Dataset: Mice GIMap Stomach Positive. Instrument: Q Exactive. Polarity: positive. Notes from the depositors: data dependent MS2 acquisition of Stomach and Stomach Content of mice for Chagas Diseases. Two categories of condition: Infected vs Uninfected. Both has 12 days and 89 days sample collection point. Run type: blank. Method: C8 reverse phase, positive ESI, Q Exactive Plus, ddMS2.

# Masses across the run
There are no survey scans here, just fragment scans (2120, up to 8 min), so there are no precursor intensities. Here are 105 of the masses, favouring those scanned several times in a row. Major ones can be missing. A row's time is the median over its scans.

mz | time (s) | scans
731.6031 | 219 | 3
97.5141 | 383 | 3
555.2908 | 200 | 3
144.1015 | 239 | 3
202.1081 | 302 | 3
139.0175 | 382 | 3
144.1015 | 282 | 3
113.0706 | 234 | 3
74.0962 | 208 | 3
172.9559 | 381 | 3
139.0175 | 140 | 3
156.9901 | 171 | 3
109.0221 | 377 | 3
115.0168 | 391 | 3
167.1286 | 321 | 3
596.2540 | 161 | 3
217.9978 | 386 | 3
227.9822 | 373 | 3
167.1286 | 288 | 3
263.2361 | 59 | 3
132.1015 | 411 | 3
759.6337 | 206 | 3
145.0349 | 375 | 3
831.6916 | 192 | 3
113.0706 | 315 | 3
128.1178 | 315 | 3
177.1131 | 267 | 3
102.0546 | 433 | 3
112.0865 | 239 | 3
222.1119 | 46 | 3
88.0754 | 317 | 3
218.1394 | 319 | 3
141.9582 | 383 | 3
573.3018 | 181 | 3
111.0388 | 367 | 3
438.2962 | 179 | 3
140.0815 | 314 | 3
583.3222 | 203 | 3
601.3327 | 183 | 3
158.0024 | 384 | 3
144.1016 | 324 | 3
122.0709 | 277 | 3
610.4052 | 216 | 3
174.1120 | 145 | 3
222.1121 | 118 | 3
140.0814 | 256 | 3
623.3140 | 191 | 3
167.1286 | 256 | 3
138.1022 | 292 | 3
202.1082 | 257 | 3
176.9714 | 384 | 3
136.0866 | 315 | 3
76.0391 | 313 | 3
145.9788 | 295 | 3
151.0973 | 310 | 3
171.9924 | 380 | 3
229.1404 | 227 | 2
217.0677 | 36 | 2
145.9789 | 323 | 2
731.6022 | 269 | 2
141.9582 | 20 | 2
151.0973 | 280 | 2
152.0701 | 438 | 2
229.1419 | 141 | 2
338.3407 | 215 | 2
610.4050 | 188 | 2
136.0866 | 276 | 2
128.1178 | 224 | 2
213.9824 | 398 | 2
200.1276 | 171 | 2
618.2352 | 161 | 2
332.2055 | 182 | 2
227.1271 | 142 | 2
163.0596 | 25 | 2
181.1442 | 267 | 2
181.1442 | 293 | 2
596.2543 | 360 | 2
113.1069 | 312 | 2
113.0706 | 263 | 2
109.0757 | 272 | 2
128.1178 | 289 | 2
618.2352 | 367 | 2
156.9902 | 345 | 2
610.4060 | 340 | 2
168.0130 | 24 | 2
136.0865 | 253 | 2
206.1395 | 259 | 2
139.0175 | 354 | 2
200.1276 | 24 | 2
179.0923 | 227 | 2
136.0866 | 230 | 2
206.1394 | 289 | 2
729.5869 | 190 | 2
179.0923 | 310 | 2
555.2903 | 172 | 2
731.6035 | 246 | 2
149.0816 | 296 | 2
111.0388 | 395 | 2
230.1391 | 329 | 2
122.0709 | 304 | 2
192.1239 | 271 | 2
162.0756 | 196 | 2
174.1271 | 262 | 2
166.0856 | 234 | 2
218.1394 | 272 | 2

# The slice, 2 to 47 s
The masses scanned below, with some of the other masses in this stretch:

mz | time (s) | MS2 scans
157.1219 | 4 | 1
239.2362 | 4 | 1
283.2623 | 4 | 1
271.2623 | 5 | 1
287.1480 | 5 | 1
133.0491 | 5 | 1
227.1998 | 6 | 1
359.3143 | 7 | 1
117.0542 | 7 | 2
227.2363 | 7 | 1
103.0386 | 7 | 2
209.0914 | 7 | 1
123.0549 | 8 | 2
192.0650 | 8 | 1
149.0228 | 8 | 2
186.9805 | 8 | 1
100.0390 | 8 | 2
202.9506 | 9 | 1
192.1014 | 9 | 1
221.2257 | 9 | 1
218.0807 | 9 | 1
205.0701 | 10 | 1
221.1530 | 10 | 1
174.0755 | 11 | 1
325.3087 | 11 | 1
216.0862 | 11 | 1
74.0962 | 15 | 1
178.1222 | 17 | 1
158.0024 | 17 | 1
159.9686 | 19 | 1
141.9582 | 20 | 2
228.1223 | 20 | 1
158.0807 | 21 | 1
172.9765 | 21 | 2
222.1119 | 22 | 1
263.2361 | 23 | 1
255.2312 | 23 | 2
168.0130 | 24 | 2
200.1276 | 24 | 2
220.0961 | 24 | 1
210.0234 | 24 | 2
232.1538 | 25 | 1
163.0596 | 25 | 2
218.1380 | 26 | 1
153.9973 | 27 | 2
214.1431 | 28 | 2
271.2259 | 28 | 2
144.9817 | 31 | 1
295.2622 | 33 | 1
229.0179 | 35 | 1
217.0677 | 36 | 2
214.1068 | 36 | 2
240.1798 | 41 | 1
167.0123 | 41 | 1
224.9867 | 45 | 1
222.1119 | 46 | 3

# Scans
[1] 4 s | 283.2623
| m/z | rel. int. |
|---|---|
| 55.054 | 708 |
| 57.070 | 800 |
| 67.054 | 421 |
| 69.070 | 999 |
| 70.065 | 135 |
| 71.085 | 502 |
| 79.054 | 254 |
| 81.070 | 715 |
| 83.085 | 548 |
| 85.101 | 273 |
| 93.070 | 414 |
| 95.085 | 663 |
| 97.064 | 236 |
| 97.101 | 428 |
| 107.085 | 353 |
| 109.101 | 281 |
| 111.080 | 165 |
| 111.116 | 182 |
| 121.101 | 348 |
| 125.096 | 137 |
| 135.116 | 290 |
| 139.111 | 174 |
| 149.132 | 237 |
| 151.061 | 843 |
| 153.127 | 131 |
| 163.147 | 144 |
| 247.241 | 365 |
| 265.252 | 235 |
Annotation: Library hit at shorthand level: FA 18:1 | C18H34O2 | [M+H]+.
Peak assignments:
  55.054 C4H7+
  57.070 C4H9+
  67.054 C5H7+
  69.070 C5H9+
  71.085 C5H11+
  79.054 C6H7+
  81.070 C6H9+
  83.085 C6H11+
  85.101 C6H13+ (loss of C12H22O2)
  93.070 C7H9+
  95.085 C7H11+ (loss of C11H24O2)
  97.064 C6H9O+ (loss of C12H26O)
  97.101 C7H13+ (loss of C11H22O2)
  107.085 C8H11+
  109.101 C8H13+ (loss of C10H22O2)
  111.080 C7H11O+ (loss of C11H24O)
  111.116 C8H15+ (loss of C10H20O2)
  121.101 C9H13+
  125.096 C8H13O+ (loss of C10H22O)
  135.116 C10H15+
  139.111 C9H15O+ (loss of C9H20O)
  149.132 C11H17+
  153.127 C10H17O+ (loss of C8H18O)
  247.241 C18H31+ (loss of 2 H2O)
  265.252 C18H33O+ (loss of H2O)

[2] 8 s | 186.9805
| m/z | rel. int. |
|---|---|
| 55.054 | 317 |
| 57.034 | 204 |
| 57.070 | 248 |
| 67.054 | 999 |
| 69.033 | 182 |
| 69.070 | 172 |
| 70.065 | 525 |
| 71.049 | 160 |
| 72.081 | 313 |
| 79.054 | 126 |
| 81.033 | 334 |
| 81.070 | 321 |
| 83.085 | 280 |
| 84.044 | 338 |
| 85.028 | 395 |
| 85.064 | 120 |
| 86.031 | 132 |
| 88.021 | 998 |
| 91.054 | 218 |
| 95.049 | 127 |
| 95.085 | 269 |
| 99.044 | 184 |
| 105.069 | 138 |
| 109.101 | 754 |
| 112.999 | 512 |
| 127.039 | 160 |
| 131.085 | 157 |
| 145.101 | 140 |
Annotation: Unassigned.

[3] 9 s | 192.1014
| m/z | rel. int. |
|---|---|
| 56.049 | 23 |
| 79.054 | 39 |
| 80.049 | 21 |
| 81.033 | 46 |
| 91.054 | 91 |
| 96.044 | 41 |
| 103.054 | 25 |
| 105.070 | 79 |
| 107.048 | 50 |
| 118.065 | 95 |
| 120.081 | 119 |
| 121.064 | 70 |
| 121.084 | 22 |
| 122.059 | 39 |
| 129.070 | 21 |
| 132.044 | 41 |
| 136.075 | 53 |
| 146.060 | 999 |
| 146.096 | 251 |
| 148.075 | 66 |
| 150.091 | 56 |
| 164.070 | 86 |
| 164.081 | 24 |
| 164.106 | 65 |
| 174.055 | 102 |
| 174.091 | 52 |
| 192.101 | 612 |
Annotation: Ion formula C11H14NO2+; adduct and structure open.
Peak assignments:
  81.033 C5H5O+ (loss of C6H9NO)
  91.054 C7H7+ (loss of C4H7NO2)
  96.044 C5H6NO+ (loss of C6H8O)
  105.070 C8H9+ (loss of C3H5NO2)
  107.048 C7H7O+ (loss of C4H7NO)
  118.065 C8H8N+ (loss of C3H6O2)
  120.081 C8H10N+ (loss of C3H4O2)
  121.064 C8H9O+ (loss of C3H5NO)
  132.044 C8H6NO+ (loss of C3H8O)
  136.075 C8H10NO+ (loss of C3H4O)
  146.060 C9H8NO+ (loss of C2H6O)
  146.096 C10H12N+ (loss of CH2O2)
  148.075 C9H10NO+ (loss of C2H4O)
  150.091 C9H12NO+ (loss of C2H2O)
  164.070 C9H10NO2+ (loss of C2H4)
  164.106 C10H14NO+ (loss of CO)
  174.091 C11H12NO+ (loss of H2O)
  192.101 C11H14NO2+ (precursor)

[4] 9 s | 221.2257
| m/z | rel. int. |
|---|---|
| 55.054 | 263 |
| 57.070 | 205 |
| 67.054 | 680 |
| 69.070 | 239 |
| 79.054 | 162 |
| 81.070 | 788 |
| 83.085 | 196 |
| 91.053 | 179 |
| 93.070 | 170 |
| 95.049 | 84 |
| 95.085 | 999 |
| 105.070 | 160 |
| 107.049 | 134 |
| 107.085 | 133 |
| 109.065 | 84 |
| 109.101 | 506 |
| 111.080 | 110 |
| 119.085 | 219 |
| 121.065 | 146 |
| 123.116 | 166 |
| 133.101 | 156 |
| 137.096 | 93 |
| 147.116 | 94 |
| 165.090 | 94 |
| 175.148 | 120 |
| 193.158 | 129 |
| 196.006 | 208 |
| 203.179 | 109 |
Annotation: Ion formula C16H29+; adduct and structure open.
Peak assignments:
  55.054 C4H7+ (loss of C12H22)
  57.070 C4H9+ (loss of C12H20)
  67.054 C5H7+ (loss of C11H22)
  69.070 C5H9+ (loss of C11H20)
  79.054 C6H7+ (loss of C10H22)
  81.070 C6H9+ (loss of C10H20)
  83.085 C6H11+ (loss of C10H18)
  93.070 C7H9+ (loss of C9H20)
  95.085 C7H11+ (loss of C9H18)
  107.085 C8H11+ (loss of C8H18)
  109.101 C8H13+ (loss of C8H16)
  123.116 C9H15+ (loss of C7H14)

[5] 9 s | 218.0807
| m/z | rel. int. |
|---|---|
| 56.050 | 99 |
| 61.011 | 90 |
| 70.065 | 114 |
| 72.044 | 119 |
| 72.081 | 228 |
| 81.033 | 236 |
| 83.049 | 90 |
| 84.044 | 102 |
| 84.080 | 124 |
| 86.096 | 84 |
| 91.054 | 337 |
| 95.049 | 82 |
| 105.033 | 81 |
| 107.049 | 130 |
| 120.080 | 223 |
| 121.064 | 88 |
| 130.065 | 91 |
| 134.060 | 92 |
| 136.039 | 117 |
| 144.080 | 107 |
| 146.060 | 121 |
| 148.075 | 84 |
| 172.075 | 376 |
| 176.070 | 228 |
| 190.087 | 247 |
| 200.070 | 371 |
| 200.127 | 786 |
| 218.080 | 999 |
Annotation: Ion formula C12H12NO3+; adduct and structure open.
Peak assignments:
  56.050 C3H6N+ (loss of C9H6O3)
  70.065 C4H8N+ (loss of C8H4O3)
  72.044 C3H6NO+ (loss of C9H6O2)
  81.033 C5H5O+ (loss of C7H7NO2)
  83.049 C5H7O+ (loss of C7H5NO2)
  84.044 C4H6NO+ (loss of C8H6O2)
  91.054 C7H7+ (loss of C5H5NO3)
  95.049 C6H7O+ (loss of C6H5NO2)
  105.033 C7H5O+ (loss of C5H7NO2)
  107.049 C7H7O+ (loss of C5H5NO2)
  120.080 C8H10N+ (loss of C4H2O3)
  121.064 C8H9O+ (loss of C4H3NO2)
  130.065 C9H8N+ (loss of C3H4O3)
  134.060 C8H8NO+ (loss of C4H4O2)
  136.039 C7H6NO2+ (loss of C5H6O)
  144.080 C10H10N+ (loss of C2H2O3)
  146.060 C9H8NO+ (loss of C3H4O2)
  148.075 C9H10NO+ (loss of C3H2O2)
  172.075 C11H10NO+ (loss of CH2O2)
  176.070 C10H10NO2+ (loss of C2H2O)
  190.087 C11H12NO2+ (loss of CO)
  200.070 C12H10NO2+ (loss of H2O)
  218.080 C12H12NO3+ (precursor)

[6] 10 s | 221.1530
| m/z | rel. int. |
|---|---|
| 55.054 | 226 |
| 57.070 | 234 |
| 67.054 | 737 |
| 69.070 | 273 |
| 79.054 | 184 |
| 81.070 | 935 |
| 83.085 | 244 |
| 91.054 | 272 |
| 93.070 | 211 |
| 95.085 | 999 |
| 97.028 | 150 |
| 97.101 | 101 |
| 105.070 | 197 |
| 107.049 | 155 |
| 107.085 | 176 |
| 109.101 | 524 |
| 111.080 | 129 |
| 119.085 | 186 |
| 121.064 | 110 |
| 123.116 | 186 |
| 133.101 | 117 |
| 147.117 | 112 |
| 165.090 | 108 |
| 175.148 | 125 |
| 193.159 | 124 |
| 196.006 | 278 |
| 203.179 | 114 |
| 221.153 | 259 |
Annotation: Ion formula C14H21O2+; adduct and structure open.
Peak assignments:
  55.054 C4H7+ (loss of C10H14O2)
  57.070 C4H9+ (loss of C10H12O2)
  67.054 C5H7+ (loss of C9H14O2)
  69.070 C5H9+ (loss of C9H12O2)
  79.054 C6H7+ (loss of C8H14O2)
  81.070 C6H9+ (loss of C8H12O2)
  83.085 C6H11+ (loss of C8H10O2)
  91.054 C7H7+ (loss of C7H14O2)
  93.070 C7H9+ (loss of C7H12O2)
  95.085 C7H11+ (loss of C7H10O2)
  97.028 C5H5O2+ (loss of C9H16)
  97.101 C7H13+ (loss of C7H8O2)
  105.070 C8H9+ (loss of C6H12O2)
  107.049 C7H7O+ (loss of C7H14O)
  107.085 C8H11+ (loss of C6H10O2)
  109.101 C8H13+ (loss of C6H8O2)
  111.080 C7H11O+ (loss of C7H10O)
  119.085 C9H11+ (loss of C5H10O2)
  121.064 C8H9O+ (loss of C6H12O)
  123.116 C9H15+ (loss of C5H6O2)
  133.101 C10H13+ (loss of C4H8O2)
  147.117 C11H15+ (loss of C3H6O2)
  165.090 C10H13O2+ (loss of C4H8)
  175.148 C13H19+ (loss of CH2O2)
  193.159 C13H21O+ (loss of CO)
  221.153 C14H21O2+ (precursor)

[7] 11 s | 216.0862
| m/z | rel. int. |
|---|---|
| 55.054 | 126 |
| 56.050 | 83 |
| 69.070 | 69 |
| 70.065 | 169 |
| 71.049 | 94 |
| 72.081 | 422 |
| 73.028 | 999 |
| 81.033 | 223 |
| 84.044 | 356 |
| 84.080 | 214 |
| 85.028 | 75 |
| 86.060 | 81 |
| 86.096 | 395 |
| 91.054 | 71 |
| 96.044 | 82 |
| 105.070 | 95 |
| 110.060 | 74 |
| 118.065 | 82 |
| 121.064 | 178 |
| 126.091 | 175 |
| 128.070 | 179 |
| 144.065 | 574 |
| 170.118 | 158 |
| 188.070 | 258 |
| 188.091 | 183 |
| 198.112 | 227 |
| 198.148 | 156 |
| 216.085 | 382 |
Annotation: Ion formula C9H14NO5+; adduct and structure open.
Peak assignments:
  55.054 C4H7+ (loss of C5H7NO5)
  56.050 C3H6N+ (loss of C6H8O5)
  69.070 C5H9+ (loss of C4H5NO5)
  70.065 C4H8N+ (loss of C5H6O5)
  71.049 C4H7O+ (loss of C5H7NO4)
  72.081 C4H10N+ (loss of C5H4O5)
  73.028 C3H5O2+ (loss of C6H9NO3)
  81.033 C5H5O+ (loss of C4H9NO4)
  84.044 C4H6NO+ (loss of C5H8O4)
  84.080 C5H10N+ (loss of C4H4O5)
  85.028 C4H5O2+ (loss of C5H9NO3)
  86.060 C4H8NO+ (loss of C5H6O4)
  86.096 C5H12N+ (loss of C4H2O5)
  91.054 C7H7+ (loss of C2H7NO5)
  96.044 C5H6NO+ (loss of C4H8O4)
  105.070 C8H9+ (loss of CH5NO5)
  110.060 C6H8NO+ (loss of C3H6O4)
  118.065 C8H8N+
  121.064 C8H9O+ (loss of CH5NO4)
  126.091 C7H12NO+ (loss of C2H2O4)
  128.070 C6H10NO2+ (loss of C3H4O3)
  144.065 C6H10NO3+ (loss of C3H4O2)
  188.091 C8H14NO4+ (loss of CO)
  216.085 C9H14NO5+ (precursor)

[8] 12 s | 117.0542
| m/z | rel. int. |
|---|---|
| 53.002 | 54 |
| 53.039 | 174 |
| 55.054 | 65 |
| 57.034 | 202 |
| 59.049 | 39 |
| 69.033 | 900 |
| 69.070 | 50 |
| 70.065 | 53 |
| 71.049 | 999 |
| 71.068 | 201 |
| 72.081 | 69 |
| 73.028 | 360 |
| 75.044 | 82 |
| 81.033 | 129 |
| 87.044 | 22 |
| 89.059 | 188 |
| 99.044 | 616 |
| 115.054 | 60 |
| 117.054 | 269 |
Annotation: Level 3: related to the [M+H-H2O]+ ion of Monomethyl glutaric acid, COC(=O)CCCC(=O)O, with -C (-12.0000 Da). That gives C5H9O3+. The link is tentative.
Peak assignments:
  53.039 C4H5+ (loss of CH2O2 + H2O)
  55.054 C4H7+ (loss of CH2O3)
  57.034 C3H5O+ (loss of C2H4O2)
  59.049 C3H7O+ (loss of C2H2O2)
  69.033 C4H5O+ (loss of CH4O2)
  71.049 C4H7O+ (loss of CH2O2)
  73.028 C3H5O2+ (loss of C2H4O)
  81.033 C5H5O+ (loss of 2 H2O)
  87.044 C4H7O2+ (loss of CH2O)
  99.044 C5H7O2+ (loss of H2O)
  117.054 C5H9O3+ (precursor)

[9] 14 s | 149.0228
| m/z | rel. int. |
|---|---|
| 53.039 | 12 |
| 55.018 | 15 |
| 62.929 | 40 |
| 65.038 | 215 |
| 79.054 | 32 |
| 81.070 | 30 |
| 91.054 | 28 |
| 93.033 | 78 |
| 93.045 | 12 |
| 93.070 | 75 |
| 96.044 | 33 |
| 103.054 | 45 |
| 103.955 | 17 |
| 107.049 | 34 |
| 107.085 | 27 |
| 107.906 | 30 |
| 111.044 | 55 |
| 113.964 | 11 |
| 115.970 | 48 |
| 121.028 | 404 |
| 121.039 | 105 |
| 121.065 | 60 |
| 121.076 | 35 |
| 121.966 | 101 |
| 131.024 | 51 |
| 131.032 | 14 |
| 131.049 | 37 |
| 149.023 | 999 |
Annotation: Ion formula C8H5O3+; adduct and structure open. May be an in-source fragment.
Peak assignments:
  65.038 C5H5+ (loss of C3O3)
  93.033 C6H5O+ (loss of C2O2)
  121.028 C7H5O2+ (loss of CO)
  149.023 C8H5O3+ (precursor)

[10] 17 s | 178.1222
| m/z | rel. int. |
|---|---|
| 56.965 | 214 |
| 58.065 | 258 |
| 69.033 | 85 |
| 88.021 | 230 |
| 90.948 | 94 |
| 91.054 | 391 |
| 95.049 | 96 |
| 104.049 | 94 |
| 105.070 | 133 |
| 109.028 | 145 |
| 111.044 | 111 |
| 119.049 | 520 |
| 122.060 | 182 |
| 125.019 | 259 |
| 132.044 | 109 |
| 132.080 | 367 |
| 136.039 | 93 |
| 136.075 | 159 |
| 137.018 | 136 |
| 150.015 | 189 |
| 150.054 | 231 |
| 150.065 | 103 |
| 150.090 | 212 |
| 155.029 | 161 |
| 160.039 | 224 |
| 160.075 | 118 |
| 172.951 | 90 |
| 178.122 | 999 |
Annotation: Ion C11H16NO+, likely [M+H]+ of C11H15NO; structure open.
Peak assignments:
  58.065 C3H8N+ (loss of C8H8O)
  69.033 C4H5O+ (loss of C7H11N)
  91.054 C7H7+ (loss of C4H9NO)
  95.049 C6H7O+ (loss of C5H9N)
  104.049 C7H6N+ (loss of C4H10O)
  105.070 C8H9+ (loss of C3H7NO)
  119.049 C8H7O+ (loss of C3H9N)
  122.060 C7H8NO+ (loss of C4H8)
  132.080 C9H10N+ (loss of C2H6O)
  136.075 C8H10NO+ (loss of C3H6)
  150.090 C9H12NO+ (loss of C2H4)
  178.122 C11H16NO+ (precursor)
Ranked candidates:
  0.15 Phenmetrazine, CC1NCCOC1c1ccccc1 as [M+H]+
  0.04 Deterenol, CC(C)NCC(O)c1ccc(O)cc1 as [M+H-H2O]+
  0.81 other

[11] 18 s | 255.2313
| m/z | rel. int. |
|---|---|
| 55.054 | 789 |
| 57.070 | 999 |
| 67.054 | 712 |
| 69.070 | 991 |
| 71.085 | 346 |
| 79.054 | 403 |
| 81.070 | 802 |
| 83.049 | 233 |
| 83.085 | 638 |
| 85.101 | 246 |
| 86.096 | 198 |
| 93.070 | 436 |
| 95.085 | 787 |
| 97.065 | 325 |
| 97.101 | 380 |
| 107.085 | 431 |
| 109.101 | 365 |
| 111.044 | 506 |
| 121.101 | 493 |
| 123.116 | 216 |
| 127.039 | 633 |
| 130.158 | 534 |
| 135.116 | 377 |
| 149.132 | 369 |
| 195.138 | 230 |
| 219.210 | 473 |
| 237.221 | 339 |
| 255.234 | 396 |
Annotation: Mass differences fit H2O to 237.221, 2 H2O to 219.210. Low-mass fragments fit 123.116 C9H15+, 109.101 C8H13+, 97.101 C7H13+, 97.065 C6H9O+, 95.085 C7H11+, 85.101 C6H13+, 83.085 C6H11+, 83.049 C5H7O+, 81.070 C6H9+, 71.085 C5H11+, 69.070 C5H9+, 67.054 C5H7+, 57.070 C4H9+, 55.054 C4H7+.

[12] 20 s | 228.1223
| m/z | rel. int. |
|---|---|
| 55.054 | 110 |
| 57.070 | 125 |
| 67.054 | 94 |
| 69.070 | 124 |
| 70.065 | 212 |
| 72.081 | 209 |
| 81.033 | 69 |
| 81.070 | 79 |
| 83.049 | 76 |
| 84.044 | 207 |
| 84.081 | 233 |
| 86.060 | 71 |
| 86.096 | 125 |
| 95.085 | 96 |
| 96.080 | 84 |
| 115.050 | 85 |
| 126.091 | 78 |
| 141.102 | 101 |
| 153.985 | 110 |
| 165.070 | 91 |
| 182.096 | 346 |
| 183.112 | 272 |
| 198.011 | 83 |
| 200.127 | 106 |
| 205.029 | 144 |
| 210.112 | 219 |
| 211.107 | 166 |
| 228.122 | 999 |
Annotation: Ion formula C11H18NO4+; adduct and structure open.
Peak assignments:
  55.054 C4H7+ (loss of C7H11NO4)
  57.070 C4H9+ (loss of C7H9NO4)
  67.054 C5H7+ (loss of C6H11NO4)
  69.070 C5H9+ (loss of C6H9NO4)
  70.065 C4H8N+ (loss of C7H10O4)
  72.081 C4H10N+ (loss of C7H8O4)
  81.033 C5H5O+ (loss of C6H13NO3)
  81.070 C6H9+ (loss of C5H9NO4)
  83.049 C5H7O+ (loss of C6H11NO3)
  84.044 C4H6NO+ (loss of C7H12O3)
  84.081 C5H10N+ (loss of C6H8O4)
  86.060 C4H8NO+ (loss of C7H10O3)
  86.096 C5H12N+ (loss of C6H6O4)
  95.085 C7H11+ (loss of C4H7NO4)
  96.080 C6H10N+ (loss of C5H8O4)
  126.091 C7H12NO+ (loss of C4H6O3)
  200.127 C10H18NO3+ (loss of CO)
  210.112 C11H16NO3+ (loss of H2O)
  228.122 C11H18NO4+ (precursor)

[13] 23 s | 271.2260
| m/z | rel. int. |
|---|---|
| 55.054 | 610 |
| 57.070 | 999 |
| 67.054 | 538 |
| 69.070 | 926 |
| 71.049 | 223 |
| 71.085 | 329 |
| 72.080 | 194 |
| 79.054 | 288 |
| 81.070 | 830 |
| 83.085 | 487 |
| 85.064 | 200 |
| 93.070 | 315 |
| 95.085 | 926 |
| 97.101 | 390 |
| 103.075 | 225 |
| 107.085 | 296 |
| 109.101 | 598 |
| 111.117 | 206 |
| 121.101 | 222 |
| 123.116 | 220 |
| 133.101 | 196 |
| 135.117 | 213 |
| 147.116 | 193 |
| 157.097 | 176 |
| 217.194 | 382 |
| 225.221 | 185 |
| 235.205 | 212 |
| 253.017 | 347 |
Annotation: Ion formula C16H31O3+; adduct and structure open.
Peak assignments:
  55.054 C4H7+
  57.070 C4H9+
  67.054 C5H7+
  69.070 C5H9+
  71.049 C4H7O+
  71.085 C5H11+
  79.054 C6H7+
  81.070 C6H9+ (loss of C10H22O3)
  83.085 C6H11+ (loss of C10H20O3)
  85.064 C5H9O+ (loss of C11H22O2)
  93.070 C7H9+
  95.085 C7H11+ (loss of C9H20O3)
  97.101 C7H13+ (loss of C9H18O3)
  103.075 C5H11O2+ (loss of C11H20O)
  107.085 C8H11+
  109.101 C8H13+ (loss of C8H18O3)
  111.117 C8H15+ (loss of C8H16O3)
  121.101 C9H13+
  123.116 C9H15+ (loss of C7H16O3)
  133.101 C10H13+
  135.117 C10H15+
  147.116 C11H15+
  217.194 C16H25+ (loss of 3 H2O)
  225.221 C15H29O+ (loss of CH2O2)
  235.205 C16H27O+ (loss of 2 H2O)

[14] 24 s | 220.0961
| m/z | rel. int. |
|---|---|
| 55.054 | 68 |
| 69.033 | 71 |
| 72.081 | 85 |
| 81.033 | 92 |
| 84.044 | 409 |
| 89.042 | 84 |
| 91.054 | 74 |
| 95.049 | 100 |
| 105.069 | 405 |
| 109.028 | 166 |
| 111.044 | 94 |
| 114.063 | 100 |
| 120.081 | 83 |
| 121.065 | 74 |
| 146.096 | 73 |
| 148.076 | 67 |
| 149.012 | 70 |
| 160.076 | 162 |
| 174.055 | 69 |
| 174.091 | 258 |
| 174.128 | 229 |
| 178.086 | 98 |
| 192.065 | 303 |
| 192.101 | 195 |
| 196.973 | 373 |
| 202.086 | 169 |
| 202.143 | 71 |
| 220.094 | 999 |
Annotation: Mass differences fit H2O to 202.086, CO to 192.101, C2H4 to 192.065, CH2O2 to 174.091. Low-mass fragments fit 146.096 C10H12N+, 121.065 C8H9O+, 120.081 C8H10N+, 111.044 C6H7O2+, 109.028 C6H5O2+, 105.069 C8H9+, 95.049 C6H7O+, 91.054 C7H7+, 84.044 C4H6NO+, 81.033 C5H5O+, 72.081 C4H10N+, 69.033 C4H5O+, 55.054 C4H7+. Commonly read as 120.081 (phenylalanine immonium), 91.054 (benzyl or tropylium), 84.044 (glutamate or glutamine fragment), though other structures fit.

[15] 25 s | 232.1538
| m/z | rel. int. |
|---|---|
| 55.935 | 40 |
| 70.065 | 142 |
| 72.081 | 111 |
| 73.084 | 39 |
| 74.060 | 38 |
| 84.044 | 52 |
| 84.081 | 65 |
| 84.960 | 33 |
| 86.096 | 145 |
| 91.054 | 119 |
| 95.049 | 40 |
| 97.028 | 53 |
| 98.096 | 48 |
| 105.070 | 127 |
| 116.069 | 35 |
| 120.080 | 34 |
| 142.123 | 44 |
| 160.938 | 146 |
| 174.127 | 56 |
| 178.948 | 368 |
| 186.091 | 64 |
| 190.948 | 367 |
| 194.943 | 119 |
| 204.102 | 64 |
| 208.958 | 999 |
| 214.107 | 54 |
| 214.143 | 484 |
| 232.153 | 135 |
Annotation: Tentative composition C11H22NO4+. Some main peaks are unassigned, so the spectrum may be mixed.

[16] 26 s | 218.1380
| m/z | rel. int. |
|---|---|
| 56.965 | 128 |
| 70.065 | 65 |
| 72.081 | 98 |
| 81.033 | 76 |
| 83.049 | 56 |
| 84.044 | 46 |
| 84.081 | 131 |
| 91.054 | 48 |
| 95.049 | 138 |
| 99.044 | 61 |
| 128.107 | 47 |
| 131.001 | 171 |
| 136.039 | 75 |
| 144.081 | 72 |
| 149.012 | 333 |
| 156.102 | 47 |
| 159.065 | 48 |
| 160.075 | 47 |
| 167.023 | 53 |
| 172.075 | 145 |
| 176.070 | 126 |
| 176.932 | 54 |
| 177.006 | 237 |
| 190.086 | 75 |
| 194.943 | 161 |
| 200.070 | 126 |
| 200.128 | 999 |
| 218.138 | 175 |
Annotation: Ion formula C10H20NO4+; adduct and structure open.

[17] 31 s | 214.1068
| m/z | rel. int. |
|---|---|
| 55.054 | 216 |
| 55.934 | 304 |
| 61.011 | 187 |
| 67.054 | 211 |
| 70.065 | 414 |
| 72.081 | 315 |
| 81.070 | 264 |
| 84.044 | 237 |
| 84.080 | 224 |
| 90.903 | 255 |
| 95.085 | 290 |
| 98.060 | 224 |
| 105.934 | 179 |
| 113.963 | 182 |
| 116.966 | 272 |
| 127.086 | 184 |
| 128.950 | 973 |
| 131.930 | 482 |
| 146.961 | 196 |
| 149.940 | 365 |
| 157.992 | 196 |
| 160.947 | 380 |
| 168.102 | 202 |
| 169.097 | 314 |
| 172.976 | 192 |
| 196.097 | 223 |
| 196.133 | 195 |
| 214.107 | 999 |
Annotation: Ion C10H16NO4+, likely [M+H]+ of C10H15NO4; structure open.

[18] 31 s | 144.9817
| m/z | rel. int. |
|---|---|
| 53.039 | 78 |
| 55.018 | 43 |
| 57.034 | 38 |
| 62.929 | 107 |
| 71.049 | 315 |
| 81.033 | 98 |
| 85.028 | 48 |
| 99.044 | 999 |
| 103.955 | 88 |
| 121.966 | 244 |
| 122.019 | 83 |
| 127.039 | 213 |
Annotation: Unknown.

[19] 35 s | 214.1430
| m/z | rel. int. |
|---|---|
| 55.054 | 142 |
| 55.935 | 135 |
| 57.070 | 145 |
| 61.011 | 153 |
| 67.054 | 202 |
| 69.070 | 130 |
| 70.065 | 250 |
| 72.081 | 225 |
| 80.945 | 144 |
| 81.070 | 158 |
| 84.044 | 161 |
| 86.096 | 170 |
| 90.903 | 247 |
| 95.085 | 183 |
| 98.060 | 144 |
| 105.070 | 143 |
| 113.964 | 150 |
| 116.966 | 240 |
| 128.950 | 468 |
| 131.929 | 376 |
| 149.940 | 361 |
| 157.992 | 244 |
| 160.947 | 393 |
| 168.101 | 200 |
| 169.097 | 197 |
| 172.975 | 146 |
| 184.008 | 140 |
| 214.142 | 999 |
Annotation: Ion formula C11H20NO3+; adduct and structure open. A better scan would help confirm this.

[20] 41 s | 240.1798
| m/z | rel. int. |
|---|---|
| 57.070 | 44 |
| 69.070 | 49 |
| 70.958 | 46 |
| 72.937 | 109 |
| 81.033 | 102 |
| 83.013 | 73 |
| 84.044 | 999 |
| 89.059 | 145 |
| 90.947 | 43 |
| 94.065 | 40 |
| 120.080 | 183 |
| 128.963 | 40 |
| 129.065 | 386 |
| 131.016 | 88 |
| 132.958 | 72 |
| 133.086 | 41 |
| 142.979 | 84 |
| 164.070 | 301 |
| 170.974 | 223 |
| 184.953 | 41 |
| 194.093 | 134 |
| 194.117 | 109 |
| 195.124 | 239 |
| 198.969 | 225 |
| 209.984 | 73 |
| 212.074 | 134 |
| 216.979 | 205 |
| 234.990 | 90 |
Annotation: Tentative composition C10H26NO5+. The call may need more than this one scan.

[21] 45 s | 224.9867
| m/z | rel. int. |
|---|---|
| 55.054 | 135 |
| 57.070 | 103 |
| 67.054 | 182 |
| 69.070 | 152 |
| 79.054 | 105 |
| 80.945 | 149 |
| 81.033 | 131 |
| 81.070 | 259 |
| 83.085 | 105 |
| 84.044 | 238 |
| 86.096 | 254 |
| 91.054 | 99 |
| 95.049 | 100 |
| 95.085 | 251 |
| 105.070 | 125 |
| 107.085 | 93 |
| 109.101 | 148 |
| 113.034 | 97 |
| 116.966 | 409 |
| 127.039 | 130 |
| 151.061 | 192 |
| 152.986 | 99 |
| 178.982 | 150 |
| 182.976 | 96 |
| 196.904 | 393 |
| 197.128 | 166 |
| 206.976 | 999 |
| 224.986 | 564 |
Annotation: Mass differences fit H2O to 206.976, CH2O2 to 178.982.

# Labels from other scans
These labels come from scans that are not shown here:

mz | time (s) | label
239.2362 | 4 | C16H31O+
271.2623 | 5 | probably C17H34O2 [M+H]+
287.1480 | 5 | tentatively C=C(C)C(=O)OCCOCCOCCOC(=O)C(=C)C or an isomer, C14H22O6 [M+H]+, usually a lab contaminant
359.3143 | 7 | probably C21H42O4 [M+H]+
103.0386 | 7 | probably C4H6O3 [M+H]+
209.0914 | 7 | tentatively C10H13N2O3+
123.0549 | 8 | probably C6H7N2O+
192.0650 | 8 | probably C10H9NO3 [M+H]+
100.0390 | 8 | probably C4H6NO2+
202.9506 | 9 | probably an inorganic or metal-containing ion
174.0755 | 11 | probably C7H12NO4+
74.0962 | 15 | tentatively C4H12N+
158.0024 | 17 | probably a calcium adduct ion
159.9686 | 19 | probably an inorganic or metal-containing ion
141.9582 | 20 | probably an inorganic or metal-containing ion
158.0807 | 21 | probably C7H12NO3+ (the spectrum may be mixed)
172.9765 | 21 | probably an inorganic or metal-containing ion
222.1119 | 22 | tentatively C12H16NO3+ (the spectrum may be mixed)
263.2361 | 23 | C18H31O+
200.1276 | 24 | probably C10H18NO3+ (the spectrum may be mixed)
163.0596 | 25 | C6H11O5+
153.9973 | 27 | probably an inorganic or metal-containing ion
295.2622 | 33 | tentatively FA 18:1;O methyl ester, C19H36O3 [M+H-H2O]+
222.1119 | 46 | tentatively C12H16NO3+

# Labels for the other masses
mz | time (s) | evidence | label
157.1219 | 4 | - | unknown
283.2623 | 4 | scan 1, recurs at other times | putatively FA 18:1, C18H34O2 [M+H]+ (perhaps background, or a peak's tail)
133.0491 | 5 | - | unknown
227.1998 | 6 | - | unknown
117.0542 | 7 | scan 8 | C5H9O3+
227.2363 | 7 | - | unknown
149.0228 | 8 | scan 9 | C8H5O3+
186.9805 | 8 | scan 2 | unknown
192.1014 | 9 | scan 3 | C11H14NO2+
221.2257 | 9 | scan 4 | C16H29+
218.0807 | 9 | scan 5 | C12H12NO3+
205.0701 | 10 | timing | probably [2M+H]+ of the molecule that gives 103.0386 (C4H6O3)
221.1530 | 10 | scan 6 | C14H21O2+
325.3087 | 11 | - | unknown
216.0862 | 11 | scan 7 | C9H14NO5+
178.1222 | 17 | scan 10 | probably C11H15NO [M+H]+
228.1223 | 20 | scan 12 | C11H18NO4+
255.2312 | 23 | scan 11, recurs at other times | unknown (perhaps background, or a peak's tail)
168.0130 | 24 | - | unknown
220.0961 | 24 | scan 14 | unknown
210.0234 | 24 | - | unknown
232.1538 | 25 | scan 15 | tentatively C11H22NO4+ (the spectrum may be mixed)
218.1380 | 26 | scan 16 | probably C10H20NO4+
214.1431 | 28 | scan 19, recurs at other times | probably C11H20NO3+ (perhaps background, or a peak's tail)
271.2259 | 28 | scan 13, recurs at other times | C16H31O3+ (perhaps background, or a peak's tail)
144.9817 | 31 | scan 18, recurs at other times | unknown (perhaps background, or a peak's tail)
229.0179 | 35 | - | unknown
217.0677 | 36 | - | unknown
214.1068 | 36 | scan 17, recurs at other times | probably C10H15NO4 [M+H]+ (perhaps background, or a peak's tail)
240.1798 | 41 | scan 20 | tentatively C10H26NO5+
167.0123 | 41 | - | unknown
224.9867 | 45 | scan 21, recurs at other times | unknown (perhaps background, or a peak's tail)

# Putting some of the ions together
- At 7 s, 2 masses probably come from one molecule, C4H6O3: 103.0386 [M+H]+ and 205.0701 [2M+H]+.